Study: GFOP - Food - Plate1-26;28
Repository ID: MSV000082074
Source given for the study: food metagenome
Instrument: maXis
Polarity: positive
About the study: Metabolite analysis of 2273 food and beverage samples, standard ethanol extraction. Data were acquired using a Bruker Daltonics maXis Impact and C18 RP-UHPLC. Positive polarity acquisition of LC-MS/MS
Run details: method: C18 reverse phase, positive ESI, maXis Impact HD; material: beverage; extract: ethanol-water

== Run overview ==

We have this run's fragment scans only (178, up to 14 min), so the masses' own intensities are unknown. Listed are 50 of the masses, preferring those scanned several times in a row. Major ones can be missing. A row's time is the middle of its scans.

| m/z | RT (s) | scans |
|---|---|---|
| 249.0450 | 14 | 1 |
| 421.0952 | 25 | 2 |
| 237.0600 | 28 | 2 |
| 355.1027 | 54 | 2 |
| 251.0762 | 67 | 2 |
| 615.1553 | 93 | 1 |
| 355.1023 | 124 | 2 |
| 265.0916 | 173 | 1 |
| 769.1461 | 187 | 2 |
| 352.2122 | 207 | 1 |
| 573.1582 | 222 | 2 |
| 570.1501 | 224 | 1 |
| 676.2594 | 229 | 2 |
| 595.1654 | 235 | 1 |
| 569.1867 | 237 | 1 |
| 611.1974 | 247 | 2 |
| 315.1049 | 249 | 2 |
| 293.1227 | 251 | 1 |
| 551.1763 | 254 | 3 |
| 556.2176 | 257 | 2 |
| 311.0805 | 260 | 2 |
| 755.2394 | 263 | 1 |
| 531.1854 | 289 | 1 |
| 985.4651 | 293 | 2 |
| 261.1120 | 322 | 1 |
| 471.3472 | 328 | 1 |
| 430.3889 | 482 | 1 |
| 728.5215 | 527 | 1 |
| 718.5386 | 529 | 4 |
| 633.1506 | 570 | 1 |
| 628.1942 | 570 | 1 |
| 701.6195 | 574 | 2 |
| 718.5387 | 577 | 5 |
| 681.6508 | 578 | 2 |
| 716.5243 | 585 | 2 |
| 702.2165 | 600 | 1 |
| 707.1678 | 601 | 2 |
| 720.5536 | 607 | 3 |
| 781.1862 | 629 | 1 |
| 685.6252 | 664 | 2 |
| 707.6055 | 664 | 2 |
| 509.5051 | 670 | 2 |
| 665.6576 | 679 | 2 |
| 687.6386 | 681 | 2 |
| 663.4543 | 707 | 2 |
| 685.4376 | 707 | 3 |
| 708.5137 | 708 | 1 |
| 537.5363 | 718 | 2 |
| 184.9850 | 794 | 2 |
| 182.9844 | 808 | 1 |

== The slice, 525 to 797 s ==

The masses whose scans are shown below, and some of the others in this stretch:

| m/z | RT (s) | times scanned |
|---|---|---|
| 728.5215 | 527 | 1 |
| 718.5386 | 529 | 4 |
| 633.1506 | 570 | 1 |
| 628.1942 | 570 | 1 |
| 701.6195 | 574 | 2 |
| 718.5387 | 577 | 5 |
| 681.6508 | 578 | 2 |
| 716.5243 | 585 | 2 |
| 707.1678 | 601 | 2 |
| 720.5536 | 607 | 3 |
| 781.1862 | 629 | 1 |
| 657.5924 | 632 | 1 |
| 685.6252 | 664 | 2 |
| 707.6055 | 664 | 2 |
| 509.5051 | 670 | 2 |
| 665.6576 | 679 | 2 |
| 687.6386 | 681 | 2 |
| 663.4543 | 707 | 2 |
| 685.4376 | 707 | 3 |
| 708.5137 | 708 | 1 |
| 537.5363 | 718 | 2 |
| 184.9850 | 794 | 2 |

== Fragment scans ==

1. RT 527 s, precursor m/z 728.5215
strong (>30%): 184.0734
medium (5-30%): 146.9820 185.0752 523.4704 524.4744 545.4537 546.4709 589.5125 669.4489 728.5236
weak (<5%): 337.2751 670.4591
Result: Tentative composition C38H76NNaO8P+. Estimated probability 0.87.
Fragment ions:
- 146.9820: C2H5NaO4P+
- 589.5125: C36H70NaO4+
- 669.4489: C35H67NaO8P+
- 728.5236: C38H76NNaO8P+ (precursor)

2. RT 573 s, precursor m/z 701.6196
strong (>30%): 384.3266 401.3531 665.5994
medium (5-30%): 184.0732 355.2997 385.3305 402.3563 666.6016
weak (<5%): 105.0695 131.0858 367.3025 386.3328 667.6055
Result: Tentative composition C44H81N2O4+. Estimated probability 0.67.
Structure candidates for C44H80N2O4 [M+H]+, most likely first:
- CCCCCCC(O)CCCCCCCCCCC(=O)NCc1cccc(CNC(=O)CCCCCCCCCCC(O)CCCCCC)c1 0.28
- CCCCCCC(O)CCCCCCCCCCC(=O)NCc1ccc(CNC(=O)CCCCCCCCCCC(O)CCCCCC)cc1 0.17
- CCCCCCCC(O)CCCCCCCCCC(=O)NCc1cccc(CNC(=O)CCCCCCCCCC(O)CCCCCCC)c1 0.03
- not listed 0.52
Fragment ions:
- 355.2997: C25H39O+
- 384.3266: C26H42NO+
- 401.3531: C26H45N2O+
- 665.5994: C44H77N2O2+

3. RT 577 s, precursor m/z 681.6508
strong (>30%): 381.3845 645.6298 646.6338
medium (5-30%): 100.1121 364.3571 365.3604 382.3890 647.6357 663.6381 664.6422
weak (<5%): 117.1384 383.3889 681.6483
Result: [M+H]+ of C42H84N2O4; a weak lead is CCCCCCC(O)CCCCCCCCCCC(=O)NCCCCCCNC(=O)CCCCCCCCCCC(O)CCCCCC or something close to it. Estimated probability 0.51. Likely class: Fatty Acyls.
Fragment ions:
- 100.1121: C6H14N+
- 364.3571: C24H46NO+
- 381.3845: C24H49N2O+
- 645.6298: C42H81N2O2+
- 663.6381: C42H83N2O3+
- 681.6483: C42H85N2O4+ (precursor)

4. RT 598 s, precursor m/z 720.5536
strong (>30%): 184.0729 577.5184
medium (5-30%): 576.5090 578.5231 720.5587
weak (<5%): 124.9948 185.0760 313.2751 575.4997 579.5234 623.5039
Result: Lipid: PC 31:0 (C39H78NO8P, [M+H]+).
Fragment ions:
- 184.0729: C5H15NO4P+
- 576.5090: C33H71NO4P+
- 577.5184: C37H69O4+
- 720.5587: C39H79NO8P+ (precursor)

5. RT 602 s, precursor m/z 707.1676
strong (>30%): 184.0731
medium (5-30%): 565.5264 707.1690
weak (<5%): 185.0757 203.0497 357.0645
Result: Likely siloxane background ion. A better scan would help confirm this. Estimated probability 0.93.

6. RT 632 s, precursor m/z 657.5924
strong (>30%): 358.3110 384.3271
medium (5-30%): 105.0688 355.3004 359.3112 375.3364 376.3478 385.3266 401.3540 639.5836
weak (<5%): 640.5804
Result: Tentative composition C42H77N2O3+. Estimated probability 0.61.
Fragment ions:
- 105.0688: C8H9+
- 355.3004: C25H39O+
- 358.3110: C24H40NO+
- 375.3364: C24H43N2O+
- 384.3271: C26H42NO+
- 401.3540: C26H45N2O+
- 639.5836: C42H75N2O2+

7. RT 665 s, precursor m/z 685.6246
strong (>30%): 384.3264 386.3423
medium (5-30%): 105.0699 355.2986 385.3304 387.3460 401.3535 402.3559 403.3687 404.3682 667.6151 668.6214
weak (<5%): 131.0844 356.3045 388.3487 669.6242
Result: Tentative composition C44H81N2O3+. Estimated probability 0.59.
Structure candidates for C44H80N2O3 [M+H]+, most likely first:
- CCCCCCCCCCCCCCCCCC(=O)NCc1cccc(CNC(=O)CCCCCCCCCCC(O)CCCCCC)c1 0.26
- not listed 0.74
Fragment ions:
- 105.0699: C8H9+
- 355.2986: C25H39O+
- 384.3264: C26H42NO+
- 386.3423: C26H44NO+
- 401.3535: C26H45N2O+
- 403.3687: C26H47N2O+
- 667.6151: C44H79N2O2+

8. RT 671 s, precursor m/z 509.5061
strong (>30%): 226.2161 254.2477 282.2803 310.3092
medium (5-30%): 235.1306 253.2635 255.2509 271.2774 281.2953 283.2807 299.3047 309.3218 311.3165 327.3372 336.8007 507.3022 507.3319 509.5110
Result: C32H65N2O2+; most likely C32H64N2O2 as [M+H]+. No structure assigned. Estimated probability 0.95. Likely class: Fatty Acyls.
Structure candidates for C32H64N2O2 [M+H]+, most likely first:
- N-[2-(tetradecanoylamino)ethyl]hexadecanamide, CCCCCCCCCCCCCCCC(=O)NCCNC(=O)CCCCCCCCCCCCC 0.50
- not listed 0.50
Fragment ions:
- 226.2161: C14H28NO+
- 253.2635: C16H33N2+
- 254.2477: C16H32NO+
- 281.2953: C18H37N2+
- 299.3047: C18H39N2O+
- 310.3092: C20H40NO+
- 327.3372: C20H43N2O+

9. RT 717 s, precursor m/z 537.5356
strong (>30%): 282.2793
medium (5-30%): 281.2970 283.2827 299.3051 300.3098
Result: [M+H]+ of C34H68N2O2; a weak lead is N-[2-(hexadecanoylamino)ethyl]hexadecanamide, CCCCCCCCCCCCCCCC(=O)NCCNC(=O)CCCCCCCCCCCCCCC or something close to it. Estimated probability 0.60. Likely class: Fatty Acyls. A better scan would help confirm this.
Fragment ions:
- 282.2793: C18H36NO+
- 299.3051: C18H39N2O+

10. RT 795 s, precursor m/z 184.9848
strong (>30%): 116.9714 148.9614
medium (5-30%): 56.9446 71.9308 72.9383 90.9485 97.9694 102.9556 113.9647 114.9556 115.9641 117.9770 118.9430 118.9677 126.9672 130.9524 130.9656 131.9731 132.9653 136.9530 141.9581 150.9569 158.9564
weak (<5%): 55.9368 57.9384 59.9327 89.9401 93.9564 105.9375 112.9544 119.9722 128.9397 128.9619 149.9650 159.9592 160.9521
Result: Likely inorganic or metal-containing ion. Estimated probability 0.80.

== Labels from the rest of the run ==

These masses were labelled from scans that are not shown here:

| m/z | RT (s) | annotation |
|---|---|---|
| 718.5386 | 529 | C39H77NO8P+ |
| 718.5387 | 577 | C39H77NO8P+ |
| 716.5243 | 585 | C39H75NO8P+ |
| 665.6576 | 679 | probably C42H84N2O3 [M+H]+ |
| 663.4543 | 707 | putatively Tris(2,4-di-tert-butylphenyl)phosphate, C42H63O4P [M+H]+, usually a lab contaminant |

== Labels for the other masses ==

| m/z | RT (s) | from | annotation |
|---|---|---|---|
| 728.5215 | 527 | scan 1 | tentatively C38H76NNaO8P+ |
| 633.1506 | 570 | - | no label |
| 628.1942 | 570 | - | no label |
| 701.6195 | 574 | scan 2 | tentatively C44H81N2O4+ |
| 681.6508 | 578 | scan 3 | tentatively CCCCCCC(O)CCCCCCCCCCC(=O)NCCCCCCNC(=O)CCCCCCCCCCC(O)CCCCCC or an isomer, C42H84N2O4 [M+H]+, usually a lab contaminant |
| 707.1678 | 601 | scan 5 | probably a siloxane background ion |
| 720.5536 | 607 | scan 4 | PC 31:0, C39H78NO8P [M+H]+ |
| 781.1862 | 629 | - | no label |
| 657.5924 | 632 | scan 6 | tentatively C42H77N2O3+ |
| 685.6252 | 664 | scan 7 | tentatively C44H81N2O3+ |
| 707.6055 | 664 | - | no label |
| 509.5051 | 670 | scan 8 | probably C32H64N2O2 [M+H]+ |
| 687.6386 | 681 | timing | probably [M+Na]+ of the molecule that gives 665.6576 (C42H84N2O3) |
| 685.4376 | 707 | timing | probably [M+Na]+ of the molecule that gives 663.4543 (putatively Tris(2,4-di-tert-butylphenyl)phosphate), usually a lab contaminant |
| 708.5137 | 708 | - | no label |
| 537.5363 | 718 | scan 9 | tentatively N-[2-(hexadecanoylamino)ethyl]hexadecanamide or an isomer, C34H68N2O2 [M+H]+, usually a lab contaminant |
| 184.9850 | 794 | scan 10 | probably an inorganic or metal-containing ion |

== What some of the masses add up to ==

- At 679 s, 2 masses probably come from one molecule, C42H84N2O3: 665.6576 [M+H]+ and 687.6386 [M+Na]+.
- At 707 s, 2 masses probably come from one molecule, putatively Tris(2,4-di-tert-butylphenyl)phosphate (C42H63O4P), usually a lab contaminant: 663.4543 [M+H]+ and 685.4376 [M+Na]+.